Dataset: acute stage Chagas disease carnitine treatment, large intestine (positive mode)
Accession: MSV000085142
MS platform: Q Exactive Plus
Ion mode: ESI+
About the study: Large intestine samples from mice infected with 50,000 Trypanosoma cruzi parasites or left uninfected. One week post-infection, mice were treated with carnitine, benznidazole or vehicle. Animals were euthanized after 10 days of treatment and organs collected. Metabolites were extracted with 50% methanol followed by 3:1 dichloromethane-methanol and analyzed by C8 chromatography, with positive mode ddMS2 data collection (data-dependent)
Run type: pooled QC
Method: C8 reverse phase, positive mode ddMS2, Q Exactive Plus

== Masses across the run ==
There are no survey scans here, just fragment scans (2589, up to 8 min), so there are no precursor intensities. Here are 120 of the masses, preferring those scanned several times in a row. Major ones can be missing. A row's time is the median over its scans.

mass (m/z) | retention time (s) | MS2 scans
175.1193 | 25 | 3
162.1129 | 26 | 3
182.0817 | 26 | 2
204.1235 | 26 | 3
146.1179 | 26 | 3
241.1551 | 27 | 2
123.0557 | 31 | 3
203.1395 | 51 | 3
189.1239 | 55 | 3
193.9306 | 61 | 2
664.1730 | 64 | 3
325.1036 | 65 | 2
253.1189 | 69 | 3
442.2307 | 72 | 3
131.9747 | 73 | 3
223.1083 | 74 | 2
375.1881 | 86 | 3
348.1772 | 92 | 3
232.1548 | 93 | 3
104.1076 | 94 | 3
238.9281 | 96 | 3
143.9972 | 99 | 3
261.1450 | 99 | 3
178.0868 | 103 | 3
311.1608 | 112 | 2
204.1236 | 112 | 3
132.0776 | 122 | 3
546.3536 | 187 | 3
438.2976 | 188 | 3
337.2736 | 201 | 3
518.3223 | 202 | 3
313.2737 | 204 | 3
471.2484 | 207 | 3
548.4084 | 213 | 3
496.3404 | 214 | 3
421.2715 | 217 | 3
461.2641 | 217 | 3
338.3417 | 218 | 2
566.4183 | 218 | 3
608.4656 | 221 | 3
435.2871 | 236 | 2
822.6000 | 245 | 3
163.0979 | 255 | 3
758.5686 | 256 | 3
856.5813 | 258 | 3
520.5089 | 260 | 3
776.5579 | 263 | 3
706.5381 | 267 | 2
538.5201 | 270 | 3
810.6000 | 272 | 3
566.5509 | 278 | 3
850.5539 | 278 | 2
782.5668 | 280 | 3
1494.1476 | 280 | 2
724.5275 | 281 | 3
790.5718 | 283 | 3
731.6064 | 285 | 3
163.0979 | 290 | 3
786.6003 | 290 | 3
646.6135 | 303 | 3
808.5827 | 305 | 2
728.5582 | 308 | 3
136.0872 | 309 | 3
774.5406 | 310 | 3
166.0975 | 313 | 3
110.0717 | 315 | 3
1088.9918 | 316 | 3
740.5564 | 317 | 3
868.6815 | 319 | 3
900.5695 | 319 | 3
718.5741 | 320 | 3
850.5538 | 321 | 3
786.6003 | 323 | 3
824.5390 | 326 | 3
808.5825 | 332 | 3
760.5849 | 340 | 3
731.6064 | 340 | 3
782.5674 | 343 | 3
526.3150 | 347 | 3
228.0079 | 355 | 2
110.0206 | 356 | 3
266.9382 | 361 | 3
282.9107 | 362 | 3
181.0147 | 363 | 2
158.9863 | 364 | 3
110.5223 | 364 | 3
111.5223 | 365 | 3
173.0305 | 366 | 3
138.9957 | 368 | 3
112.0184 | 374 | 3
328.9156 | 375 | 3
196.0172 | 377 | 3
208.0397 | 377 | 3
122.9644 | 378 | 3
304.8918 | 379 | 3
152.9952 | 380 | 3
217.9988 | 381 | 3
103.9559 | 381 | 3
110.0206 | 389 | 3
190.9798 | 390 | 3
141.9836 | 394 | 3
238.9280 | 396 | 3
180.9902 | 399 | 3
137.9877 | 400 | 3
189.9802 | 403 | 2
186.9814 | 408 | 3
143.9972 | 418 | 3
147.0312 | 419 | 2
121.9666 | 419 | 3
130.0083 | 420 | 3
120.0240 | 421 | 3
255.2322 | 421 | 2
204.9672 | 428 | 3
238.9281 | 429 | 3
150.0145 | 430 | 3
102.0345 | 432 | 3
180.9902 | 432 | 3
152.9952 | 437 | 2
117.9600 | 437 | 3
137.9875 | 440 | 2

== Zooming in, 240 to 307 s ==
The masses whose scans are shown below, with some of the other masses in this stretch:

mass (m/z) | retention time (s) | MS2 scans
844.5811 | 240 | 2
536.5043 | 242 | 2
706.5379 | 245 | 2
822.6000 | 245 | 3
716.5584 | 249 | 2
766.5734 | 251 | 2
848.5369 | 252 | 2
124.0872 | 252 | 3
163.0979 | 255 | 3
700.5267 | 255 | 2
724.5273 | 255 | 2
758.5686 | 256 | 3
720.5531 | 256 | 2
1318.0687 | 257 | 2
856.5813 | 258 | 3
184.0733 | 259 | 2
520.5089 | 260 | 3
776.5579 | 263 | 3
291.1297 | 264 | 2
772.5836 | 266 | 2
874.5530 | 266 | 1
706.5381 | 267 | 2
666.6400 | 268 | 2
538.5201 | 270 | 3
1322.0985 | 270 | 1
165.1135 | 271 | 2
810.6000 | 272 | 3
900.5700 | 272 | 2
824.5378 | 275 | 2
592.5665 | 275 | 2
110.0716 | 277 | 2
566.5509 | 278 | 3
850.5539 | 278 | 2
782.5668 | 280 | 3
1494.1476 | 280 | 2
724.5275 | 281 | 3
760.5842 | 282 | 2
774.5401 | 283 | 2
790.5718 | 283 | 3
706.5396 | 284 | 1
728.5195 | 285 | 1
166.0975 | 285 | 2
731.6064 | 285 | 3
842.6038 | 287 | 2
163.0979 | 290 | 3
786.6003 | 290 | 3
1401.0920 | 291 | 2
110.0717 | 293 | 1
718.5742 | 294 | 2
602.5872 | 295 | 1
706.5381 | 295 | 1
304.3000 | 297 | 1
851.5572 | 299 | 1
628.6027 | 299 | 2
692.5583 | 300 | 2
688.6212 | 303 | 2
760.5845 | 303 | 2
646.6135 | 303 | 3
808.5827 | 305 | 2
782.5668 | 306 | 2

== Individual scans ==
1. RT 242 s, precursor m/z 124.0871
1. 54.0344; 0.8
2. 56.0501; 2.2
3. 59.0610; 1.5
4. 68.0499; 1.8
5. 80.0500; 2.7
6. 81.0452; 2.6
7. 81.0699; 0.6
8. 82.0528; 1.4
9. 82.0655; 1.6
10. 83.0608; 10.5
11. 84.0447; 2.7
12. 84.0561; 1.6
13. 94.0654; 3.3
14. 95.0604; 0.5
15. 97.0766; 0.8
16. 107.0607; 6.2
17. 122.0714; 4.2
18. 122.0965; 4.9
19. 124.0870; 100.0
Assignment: The ion is C6H10N3+.
Peaks:
- 54.0344: C3H4N+
- 56.0501: C3H6N+
- 59.0610: C2H7N2+
- 68.0499: C4H6N+
- 80.0500: C5H6N+
- 81.0452: C4H5N2+
- 82.0655: C5H8N+
- 83.0608: C4H7N2+
- 84.0561: C3H6N3+
- 95.0604: C5H7N2+
- 97.0766: C5H9N2+
- 107.0607: C6H7N2+
- 124.0870: C6H10N3+ (precursor)

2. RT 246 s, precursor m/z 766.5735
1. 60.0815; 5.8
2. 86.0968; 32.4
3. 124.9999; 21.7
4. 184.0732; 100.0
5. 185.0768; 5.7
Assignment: The ion is C44H81NO7P+. Likely class: Glycerophospholipids.
Peaks:
- 60.0815: C3H10N+
- 86.0968: C5H12N+
- 124.9999: C2H6O4P+
- 184.0732: C5H15NO4P+

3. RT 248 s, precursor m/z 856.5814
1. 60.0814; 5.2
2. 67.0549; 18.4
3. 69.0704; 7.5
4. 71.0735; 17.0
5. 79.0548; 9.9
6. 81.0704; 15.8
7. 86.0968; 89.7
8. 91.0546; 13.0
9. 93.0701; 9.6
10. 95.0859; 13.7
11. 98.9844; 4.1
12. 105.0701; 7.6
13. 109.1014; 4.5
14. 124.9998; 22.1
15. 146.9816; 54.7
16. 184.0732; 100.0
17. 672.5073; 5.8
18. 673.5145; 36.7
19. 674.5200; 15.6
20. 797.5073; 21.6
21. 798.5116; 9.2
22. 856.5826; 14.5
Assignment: The ion is C48H84NNaO8P+. Likely class: Glycerophospholipids.
Peaks:
- 60.0814: C3H10N+
- 67.0549: C5H7+
- 69.0704: C5H9+
- 79.0548: C6H7+
- 81.0704: C6H9+
- 86.0968: C5H12N+
- 91.0546: C7H7+
- 93.0701: C7H9+
- 95.0859: C7H11+
- 105.0701: C8H9+
- 109.1014: C8H13+
- 146.9816: C2H5NaO4P+
- 797.5073: C45H75NaO8P+
- 856.5826: C48H84NNaO8P+ (precursor)

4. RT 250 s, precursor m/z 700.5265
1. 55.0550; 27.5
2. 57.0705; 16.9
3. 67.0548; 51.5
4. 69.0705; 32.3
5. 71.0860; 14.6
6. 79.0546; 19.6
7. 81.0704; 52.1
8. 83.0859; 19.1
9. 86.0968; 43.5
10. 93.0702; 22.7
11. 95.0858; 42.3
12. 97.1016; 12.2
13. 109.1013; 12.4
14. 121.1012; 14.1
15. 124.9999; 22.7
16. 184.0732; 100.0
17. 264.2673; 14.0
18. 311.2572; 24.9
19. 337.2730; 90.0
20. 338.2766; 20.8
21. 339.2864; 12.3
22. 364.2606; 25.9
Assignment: The ion is C39H75NO7P+. Likely class: Glycerophospholipids.
Peaks:
- 55.0550: C4H7+
- 57.0705: C4H9+
- 67.0548: C5H7+
- 69.0705: C5H9+
- 71.0860: C5H11+
- 79.0546: C6H7+
- 81.0704: C6H9+
- 83.0859: C6H11+
- 86.0968: C5H12N+
- 93.0702: C7H9+
- 95.0858: C7H11+
- 97.1016: C7H13+
- 109.1013: C8H13+
- 121.1012: C9H13+
- 124.9999: C2H6O4P+
- 184.0732: C5H15NO4P+
- 311.2572: C19H35O3+
- 337.2730: C21H37O3+
- 364.2606: C18H39NO4P+

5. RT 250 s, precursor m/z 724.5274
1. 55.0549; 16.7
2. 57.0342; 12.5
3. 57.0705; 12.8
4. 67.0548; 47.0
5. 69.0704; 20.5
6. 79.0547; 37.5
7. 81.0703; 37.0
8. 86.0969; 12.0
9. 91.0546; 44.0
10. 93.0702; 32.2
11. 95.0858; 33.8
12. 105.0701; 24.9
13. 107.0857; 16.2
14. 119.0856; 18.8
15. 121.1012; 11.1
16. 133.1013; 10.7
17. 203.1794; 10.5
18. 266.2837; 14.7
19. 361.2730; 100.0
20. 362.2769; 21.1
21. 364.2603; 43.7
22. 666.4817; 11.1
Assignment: Lipid PE O-36:5 (C41H74NO7P, [M+H]+); chains and positions are not fixed.
Peaks:
- 55.0549: C4H7+
- 57.0342: C3H5O+
- 57.0705: C4H9+
- 67.0548: C5H7+
- 69.0704: C5H9+
- 79.0547: C6H7+
- 81.0703: C6H9+
- 86.0969: C5H12N+
- 91.0546: C7H7+
- 93.0702: C7H9+
- 95.0858: C7H11+
- 105.0701: C8H9+
- 107.0857: C8H11+
- 119.0856: C9H11+
- 121.1012: C9H13+
- 133.1013: C10H13+
- 203.1794: C15H23+
- 266.2837: C18H36N+
- 361.2730: C23H37O3+
- 364.2603: C18H39NO4P+

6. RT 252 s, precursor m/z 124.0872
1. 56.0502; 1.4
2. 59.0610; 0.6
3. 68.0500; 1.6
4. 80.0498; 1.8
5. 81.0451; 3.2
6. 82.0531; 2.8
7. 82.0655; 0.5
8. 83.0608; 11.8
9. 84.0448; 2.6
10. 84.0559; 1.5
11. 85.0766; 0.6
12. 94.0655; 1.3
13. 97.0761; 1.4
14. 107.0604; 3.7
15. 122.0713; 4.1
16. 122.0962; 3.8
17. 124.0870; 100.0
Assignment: The ion is C6H10N3+. Likely class: Diazines.
Peaks:
- 56.0502: C3H6N+
- 59.0610: C2H7N2+
- 68.0500: C4H6N+
- 80.0498: C5H6N+
- 81.0451: C4H5N2+
- 82.0655: C5H8N+
- 83.0608: C4H7N2+
- 84.0559: C3H6N3+
- 85.0766: C4H9N2+
- 97.0761: C5H9N2+
- 107.0604: C6H7N2+
- 124.0870: C6H10N3+ (precursor)

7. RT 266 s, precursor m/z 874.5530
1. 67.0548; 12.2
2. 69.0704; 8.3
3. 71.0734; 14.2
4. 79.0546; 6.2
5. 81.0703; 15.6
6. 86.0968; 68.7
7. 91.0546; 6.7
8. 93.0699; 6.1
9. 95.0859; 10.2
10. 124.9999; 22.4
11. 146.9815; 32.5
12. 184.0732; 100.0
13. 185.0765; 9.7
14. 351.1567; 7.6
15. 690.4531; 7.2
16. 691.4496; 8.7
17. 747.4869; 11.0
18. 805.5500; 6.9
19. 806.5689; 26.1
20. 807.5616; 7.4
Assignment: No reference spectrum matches. No formula scored well. Fragments with one fitting formula: 95.0859 C7H11+, 93.0699 C7H9+, 91.0546 C7H7+, 86.0968 C5H12N+, 81.0703 C6H9+, 79.0546 C6H7+, 69.0704 C5H9+, 67.0548 C5H7+.

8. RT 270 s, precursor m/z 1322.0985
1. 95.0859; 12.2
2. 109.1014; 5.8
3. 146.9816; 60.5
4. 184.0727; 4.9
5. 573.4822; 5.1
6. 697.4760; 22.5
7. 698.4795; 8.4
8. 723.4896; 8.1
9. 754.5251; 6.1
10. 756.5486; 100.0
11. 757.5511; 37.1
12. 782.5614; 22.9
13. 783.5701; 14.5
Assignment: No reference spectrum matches. No formula scored well. Fragments with one fitting formula: 109.1014 C8H13+, 95.0859 C7H11+.

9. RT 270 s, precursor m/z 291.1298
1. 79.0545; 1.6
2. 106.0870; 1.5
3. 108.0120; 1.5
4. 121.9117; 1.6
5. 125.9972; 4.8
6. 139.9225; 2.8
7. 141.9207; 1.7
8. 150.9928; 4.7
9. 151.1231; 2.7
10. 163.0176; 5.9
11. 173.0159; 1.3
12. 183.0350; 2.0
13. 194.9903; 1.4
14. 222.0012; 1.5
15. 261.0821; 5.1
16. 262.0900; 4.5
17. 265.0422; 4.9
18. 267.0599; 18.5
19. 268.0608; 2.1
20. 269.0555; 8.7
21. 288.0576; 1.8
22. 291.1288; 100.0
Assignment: The ion is C20H20P+.

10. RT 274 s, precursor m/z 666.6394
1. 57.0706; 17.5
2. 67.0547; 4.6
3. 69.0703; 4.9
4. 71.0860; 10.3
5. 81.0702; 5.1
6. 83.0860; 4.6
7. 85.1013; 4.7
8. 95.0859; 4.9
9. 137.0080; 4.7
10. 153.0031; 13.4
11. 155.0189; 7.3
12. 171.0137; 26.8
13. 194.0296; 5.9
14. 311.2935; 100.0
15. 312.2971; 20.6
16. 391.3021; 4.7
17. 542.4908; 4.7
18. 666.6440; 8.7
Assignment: Tentatively dimethylbis[2-(octadecanoyloxy)ethyl]azanium, CCCCCCCCCCCCCCCCCC(=O)OCC[N+](C)(C)CCOC(=O)CCCCCCCCCCCCCCCCC or a related isomer (C42H84NO4, [M]+). Likely class: Fatty Acyls.
Peaks:
- 57.0706: C4H9+
- 67.0547: C5H7+
- 69.0703: C5H9+
- 71.0860: C5H11+
- 81.0702: C6H9+
- 83.0860: C6H11+
- 85.1013: C6H13+
- 95.0859: C7H11+
- 311.2935: C20H39O2+
- 666.6440: C42H84NO4+ (precursor)

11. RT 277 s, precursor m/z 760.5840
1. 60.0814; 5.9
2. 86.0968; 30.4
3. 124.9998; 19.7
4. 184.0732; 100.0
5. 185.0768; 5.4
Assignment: PC 34:1, C42H82NO8P, [M+H]+; phosphatidylcholine by its class-specific fragments.
Peaks:
- 60.0814: C3H10N+
- 86.0968: C5H12N+
- 124.9998: C2H6O4P+
- 184.0732: C5H15NO4P+

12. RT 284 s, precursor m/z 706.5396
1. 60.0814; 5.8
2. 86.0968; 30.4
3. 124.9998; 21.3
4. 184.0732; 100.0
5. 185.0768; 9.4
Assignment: Fragments are those of a phosphatidylcholine. Mass fits PC 30:0, C38H76NO8P, as [M+H]+.
Peaks:
- 60.0814: C3H10N+
- 86.0968: C5H12N+
- 124.9998: C2H6O4P+
- 184.0732: C5H15NO4P+

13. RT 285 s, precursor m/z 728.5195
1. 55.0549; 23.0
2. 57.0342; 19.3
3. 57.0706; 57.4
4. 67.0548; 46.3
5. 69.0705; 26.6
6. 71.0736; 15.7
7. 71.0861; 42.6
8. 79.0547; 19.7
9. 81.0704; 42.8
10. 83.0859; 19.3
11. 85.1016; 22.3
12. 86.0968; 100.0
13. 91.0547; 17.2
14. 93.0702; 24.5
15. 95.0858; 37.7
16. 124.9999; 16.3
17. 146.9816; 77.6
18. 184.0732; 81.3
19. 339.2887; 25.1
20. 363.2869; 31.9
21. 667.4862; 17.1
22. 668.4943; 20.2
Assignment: Elutes with scan 12, and together they fit one molecule, C38H76NO8P, as [M+H]+ there and [M+Na]+ here. So this ion is probably C38H76NNaO8P+.
Peaks:
- 55.0549: C4H7+
- 57.0342: C3H5O+
- 57.0706: C4H9+
- 67.0548: C5H7+
- 69.0705: C5H9+
- 71.0861: C5H11+
- 79.0547: C6H7+
- 81.0704: C6H9+
- 83.0859: C6H11+
- 85.1016: C6H13+
- 86.0968: C5H12N+
- 91.0547: C7H7+
- 93.0702: C7H9+
- 95.0858: C7H11+
- 146.9816: C2H5NaO4P+
- 363.2869: C21H40NaO3+

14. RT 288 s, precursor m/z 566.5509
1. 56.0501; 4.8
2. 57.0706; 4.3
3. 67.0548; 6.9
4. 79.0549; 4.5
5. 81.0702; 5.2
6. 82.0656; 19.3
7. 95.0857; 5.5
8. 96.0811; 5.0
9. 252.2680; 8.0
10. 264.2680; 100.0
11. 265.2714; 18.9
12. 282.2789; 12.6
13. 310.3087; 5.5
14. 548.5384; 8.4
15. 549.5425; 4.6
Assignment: Cer 18:1;O2/18:0, C36H71NO3, [M+H]+; ceramide by its class-specific fragments.
Peaks:
- 56.0501: C3H6N+
- 57.0706: C4H9+
- 67.0548: C5H7+
- 79.0549: C6H7+
- 81.0702: C6H9+
- 82.0656: C5H8N+
- 95.0857: C7H11+
- 96.0811: C6H10N+
- 252.2680: C17H34N+
- 264.2680: C18H34N+
- 282.2789: C18H36NO+
- 548.5384: C36H70NO2+

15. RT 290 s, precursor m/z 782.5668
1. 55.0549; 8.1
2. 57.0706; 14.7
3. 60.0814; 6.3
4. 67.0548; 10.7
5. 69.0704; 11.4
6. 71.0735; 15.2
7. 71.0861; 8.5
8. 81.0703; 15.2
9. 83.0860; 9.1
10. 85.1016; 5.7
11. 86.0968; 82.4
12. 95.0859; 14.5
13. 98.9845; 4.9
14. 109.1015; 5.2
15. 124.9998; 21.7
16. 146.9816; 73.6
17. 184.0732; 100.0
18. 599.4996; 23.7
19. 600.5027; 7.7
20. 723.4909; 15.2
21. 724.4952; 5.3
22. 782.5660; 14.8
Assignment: This mass peaks at the same time as that of scan 11, and the two masses fit one molecule, C42H82NO8P, as [M+H]+ there and [M+Na]+ here. So this ion is probably C42H82NNaO8P+.
Peaks:
- 55.0549: C4H7+
- 57.0706: C4H9+
- 60.0814: C3H10N+
- 67.0548: C5H7+
- 69.0704: C5H9+
- 71.0861: C5H11+
- 81.0703: C6H9+
- 83.0860: C6H11+
- 85.1016: C6H13+
- 86.0968: C5H12N+
- 95.0859: C7H11+
- 109.1015: C8H13+
- 146.9816: C2H5NaO4P+
- 782.5660: C42H82NNaO8P+ (precursor)

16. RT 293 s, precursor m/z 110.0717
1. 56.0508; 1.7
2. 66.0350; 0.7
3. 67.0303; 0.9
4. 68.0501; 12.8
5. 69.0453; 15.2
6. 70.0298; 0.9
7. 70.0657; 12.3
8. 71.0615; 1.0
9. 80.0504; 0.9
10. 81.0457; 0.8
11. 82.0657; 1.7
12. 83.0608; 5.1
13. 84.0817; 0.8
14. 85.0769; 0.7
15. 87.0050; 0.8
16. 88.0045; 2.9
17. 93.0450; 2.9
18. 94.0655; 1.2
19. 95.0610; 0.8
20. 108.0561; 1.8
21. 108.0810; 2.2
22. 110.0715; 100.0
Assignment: The ion is C5H8N3+.
Peaks:
- 68.0501: C4H6N+
- 69.0453: C3H5N2+
- 70.0657: C4H8N+
- 71.0615: C3H7N2+
- 81.0457: C4H5N2+
- 83.0608: C4H7N2+
- 93.0450: C5H5N2+
- 110.0715: C5H8N3+ (precursor)

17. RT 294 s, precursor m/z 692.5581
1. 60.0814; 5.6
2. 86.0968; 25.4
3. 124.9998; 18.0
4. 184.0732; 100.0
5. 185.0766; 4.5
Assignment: Level 3: PC O-30:0 | C38H78NO7P | [M+H]+. Only the total of carbons and double bonds is known.
Peaks:
- 60.0814: C3H10N+
- 86.0968: C5H12N+
- 124.9998: C2H6O4P+
- 184.0732: C5H15NO4P+

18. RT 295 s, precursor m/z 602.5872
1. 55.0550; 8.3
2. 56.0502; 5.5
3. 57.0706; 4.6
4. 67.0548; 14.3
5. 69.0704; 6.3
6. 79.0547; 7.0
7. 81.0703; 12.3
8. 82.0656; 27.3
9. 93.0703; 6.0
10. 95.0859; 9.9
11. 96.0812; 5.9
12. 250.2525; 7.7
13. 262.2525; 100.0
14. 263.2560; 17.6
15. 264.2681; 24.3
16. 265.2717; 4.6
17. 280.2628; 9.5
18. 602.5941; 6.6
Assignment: The ion is C40H76NO2+. Likely class: Fatty Acyls.
Peaks:
- 55.0550: C4H7+
- 56.0502: C3H6N+
- 57.0706: C4H9+
- 67.0548: C5H7+
- 69.0704: C5H9+
- 79.0547: C6H7+
- 81.0703: C6H9+
- 82.0656: C5H8N+
- 93.0703: C7H9+
- 95.0859: C7H11+
- 96.0812: C6H10N+
- 250.2525: C17H32N+
- 262.2525: C18H32N+
- 264.2681: C18H34N+
- 280.2628: C18H34NO+
- 602.5941: C40H76NO2+ (precursor)

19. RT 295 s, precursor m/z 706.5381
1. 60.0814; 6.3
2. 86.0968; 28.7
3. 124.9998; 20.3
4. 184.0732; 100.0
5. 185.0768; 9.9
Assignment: [M+H]+ of PC 30:0, C38H76NO8P (rule-based lipid annotation). Sum composition; the individual chains are not resolved.
Peaks:
- 60.0814: C3H10N+
- 86.0968: C5H12N+
- 124.9998: C2H6O4P+
- 184.0732: C5H15NO4P+

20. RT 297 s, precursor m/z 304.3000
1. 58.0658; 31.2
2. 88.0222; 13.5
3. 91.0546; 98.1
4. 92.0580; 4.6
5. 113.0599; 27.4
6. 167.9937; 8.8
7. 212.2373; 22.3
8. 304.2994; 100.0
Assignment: [M]+ of C21H38N: Benzododecinium, CCCCCCCCCCCC[N+](C)(C)Cc1ccccc1, or an isomer much like it. Likely class: Benzene and substituted derivatives.
Peaks:
- 58.0658: C3H8N+
- 91.0546: C7H7+
- 212.2373: C14H30N+
- 304.2994: C21H38N+ (precursor)

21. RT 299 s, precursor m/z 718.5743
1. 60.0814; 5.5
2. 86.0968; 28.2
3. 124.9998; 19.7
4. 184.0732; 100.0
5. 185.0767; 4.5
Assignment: Level 3: PC O-32:1 | C40H80NO7P | [M+H]+.
Peaks:
- 60.0814: C3H10N+
- 86.0968: C5H12N+
- 124.9998: C2H6O4P+
- 184.0732: C5H15NO4P+

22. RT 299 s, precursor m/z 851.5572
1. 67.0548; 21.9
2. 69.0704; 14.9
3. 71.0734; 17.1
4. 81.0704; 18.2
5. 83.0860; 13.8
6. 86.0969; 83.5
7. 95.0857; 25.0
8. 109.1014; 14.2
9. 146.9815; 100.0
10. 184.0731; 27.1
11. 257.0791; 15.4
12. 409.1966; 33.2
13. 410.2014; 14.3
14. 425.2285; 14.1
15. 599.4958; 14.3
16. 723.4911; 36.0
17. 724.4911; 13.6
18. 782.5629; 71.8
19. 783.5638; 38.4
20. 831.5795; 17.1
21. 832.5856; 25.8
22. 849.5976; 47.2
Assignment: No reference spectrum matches. No formula scored well. Fragments with one fitting formula: 109.1014 C8H13+, 95.0857 C7H11+, 86.0969 C5H12N+, 83.0860 C6H11+, 81.0704 C6H9+, 69.0704 C5H9+, 67.0548 C5H7+.

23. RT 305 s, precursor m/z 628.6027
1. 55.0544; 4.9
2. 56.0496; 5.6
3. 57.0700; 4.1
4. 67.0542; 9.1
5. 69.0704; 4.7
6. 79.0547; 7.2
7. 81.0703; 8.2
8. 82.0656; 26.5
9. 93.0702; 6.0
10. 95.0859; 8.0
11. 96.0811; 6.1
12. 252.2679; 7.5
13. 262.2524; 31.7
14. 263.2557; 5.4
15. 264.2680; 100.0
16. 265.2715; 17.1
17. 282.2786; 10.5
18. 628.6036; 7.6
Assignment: ceramide; Cer 42:3;O2; C42H79NO3; [M+H-H2O]+.
Peaks:
- 55.0544: C4H7+
- 56.0496: C3H6N+
- 57.0700: C4H9+
- 67.0542: C5H7+
- 69.0704: C5H9+
- 79.0547: C6H7+
- 81.0703: C6H9+
- 82.0656: C5H8N+
- 93.0702: C7H9+
- 95.0859: C7H11+
- 96.0811: C6H10N+
- 252.2679: C17H34N+
- 262.2524: C18H32N+
- 264.2680: C18H34N+
- 282.2786: C18H36NO+
- 628.6036: C42H78NO2+ (precursor)

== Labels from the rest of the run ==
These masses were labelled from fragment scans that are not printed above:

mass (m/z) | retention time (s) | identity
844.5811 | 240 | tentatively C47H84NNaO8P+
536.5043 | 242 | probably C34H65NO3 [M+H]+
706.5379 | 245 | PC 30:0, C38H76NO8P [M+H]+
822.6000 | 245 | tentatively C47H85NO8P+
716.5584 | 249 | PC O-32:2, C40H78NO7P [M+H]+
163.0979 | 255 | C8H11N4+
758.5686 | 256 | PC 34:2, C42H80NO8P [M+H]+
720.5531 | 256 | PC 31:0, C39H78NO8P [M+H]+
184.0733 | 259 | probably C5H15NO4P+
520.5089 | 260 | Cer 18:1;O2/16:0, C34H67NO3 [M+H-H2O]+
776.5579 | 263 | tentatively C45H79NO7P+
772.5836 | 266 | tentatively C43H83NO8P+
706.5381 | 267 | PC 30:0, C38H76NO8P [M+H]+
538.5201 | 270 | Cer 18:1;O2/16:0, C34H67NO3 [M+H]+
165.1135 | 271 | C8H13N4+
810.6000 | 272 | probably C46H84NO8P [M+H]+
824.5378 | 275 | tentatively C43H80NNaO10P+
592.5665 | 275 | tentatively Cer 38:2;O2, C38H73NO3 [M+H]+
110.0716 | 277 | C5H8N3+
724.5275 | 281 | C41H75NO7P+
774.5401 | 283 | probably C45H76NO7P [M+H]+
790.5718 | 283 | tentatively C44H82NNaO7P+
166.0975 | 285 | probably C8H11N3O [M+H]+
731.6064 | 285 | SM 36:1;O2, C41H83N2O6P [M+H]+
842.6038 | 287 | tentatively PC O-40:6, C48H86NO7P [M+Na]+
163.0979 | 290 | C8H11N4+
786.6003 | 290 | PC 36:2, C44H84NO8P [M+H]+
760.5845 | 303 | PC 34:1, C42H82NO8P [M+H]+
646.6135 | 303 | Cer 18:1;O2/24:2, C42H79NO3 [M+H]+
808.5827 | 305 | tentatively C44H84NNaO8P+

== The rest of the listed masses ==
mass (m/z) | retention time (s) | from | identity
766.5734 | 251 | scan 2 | C44H81NO7P+
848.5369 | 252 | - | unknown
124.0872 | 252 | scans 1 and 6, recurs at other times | C6H10N3+ (perhaps background, or a peak's tail)
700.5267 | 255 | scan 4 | C39H75NO7P+
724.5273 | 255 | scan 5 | PE O-36:5, C41H74NO7P [M+H]+
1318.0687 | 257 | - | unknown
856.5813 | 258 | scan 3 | C48H84NNaO8P+
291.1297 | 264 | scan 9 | probably C20H20P+
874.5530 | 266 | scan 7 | unknown
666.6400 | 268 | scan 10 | tentatively dimethylbis[2-(octadecanoyloxy)ethyl]azanium or an isomer, C42H84NO4 [M]+, usually a lab contaminant
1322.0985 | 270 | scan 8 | unknown
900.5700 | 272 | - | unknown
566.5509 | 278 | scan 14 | Cer 18:1;O2/18:0, C36H71NO3 [M+H]+
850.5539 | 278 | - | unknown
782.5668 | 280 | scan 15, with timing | probably [M+Na]+ of the molecule that gives 760.5842 (PC 34:1)
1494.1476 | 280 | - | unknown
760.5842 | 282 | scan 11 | PC 34:1, C42H82NO8P [M+H]+
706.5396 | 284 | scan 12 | PC 30:0, C38H76NO8P [M+H]+
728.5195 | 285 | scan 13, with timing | probably [M+Na]+ of the molecule that gives 706.5396 (PC 30:0)
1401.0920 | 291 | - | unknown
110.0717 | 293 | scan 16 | C5H8N3+
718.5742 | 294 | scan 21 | PC O-32:1, C40H80NO7P [M+H]+
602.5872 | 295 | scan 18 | C40H76NO2+
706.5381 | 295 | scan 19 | PC 30:0, C38H76NO8P [M+H]+
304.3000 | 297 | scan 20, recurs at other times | Benzododecinium or an isomer, C21H38N [M]+, usually a lab contaminant (perhaps background, or a peak's tail)
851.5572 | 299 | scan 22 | unknown
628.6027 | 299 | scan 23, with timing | probably [M+H-H2O]+ of the molecule that gives 646.6135 (Cer 18:1;O2/24:2)
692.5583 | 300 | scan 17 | PC O-30:0, C38H78NO7P [M+H]+
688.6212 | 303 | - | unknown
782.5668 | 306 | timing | probably [M+Na]+ of the molecule that gives 760.5845 (PC 34:1)

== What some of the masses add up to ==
- At 282 s, 2 masses probably come from one molecule, PC 34:1 (C42H82NO8P): 760.5842 [M+H]+ and 782.5668 [M+Na]+.
- At 284 s, 2 masses probably come from one molecule, PC 30:0 (C38H76NO8P): 706.5396 [M+H]+ and 728.5195 [M+Na]+.
- At 303 s, 2 masses probably come from one molecule, PC 34:1 (C42H82NO8P): 760.5845 [M+H]+ and 782.5668 [M+Na]+.
- At 303 s, 2 masses probably come from one molecule, Cer 18:1;O2/24:2 (C42H79NO3): 646.6135 [M+H]+ and 628.6027 [M+H-H2O]+.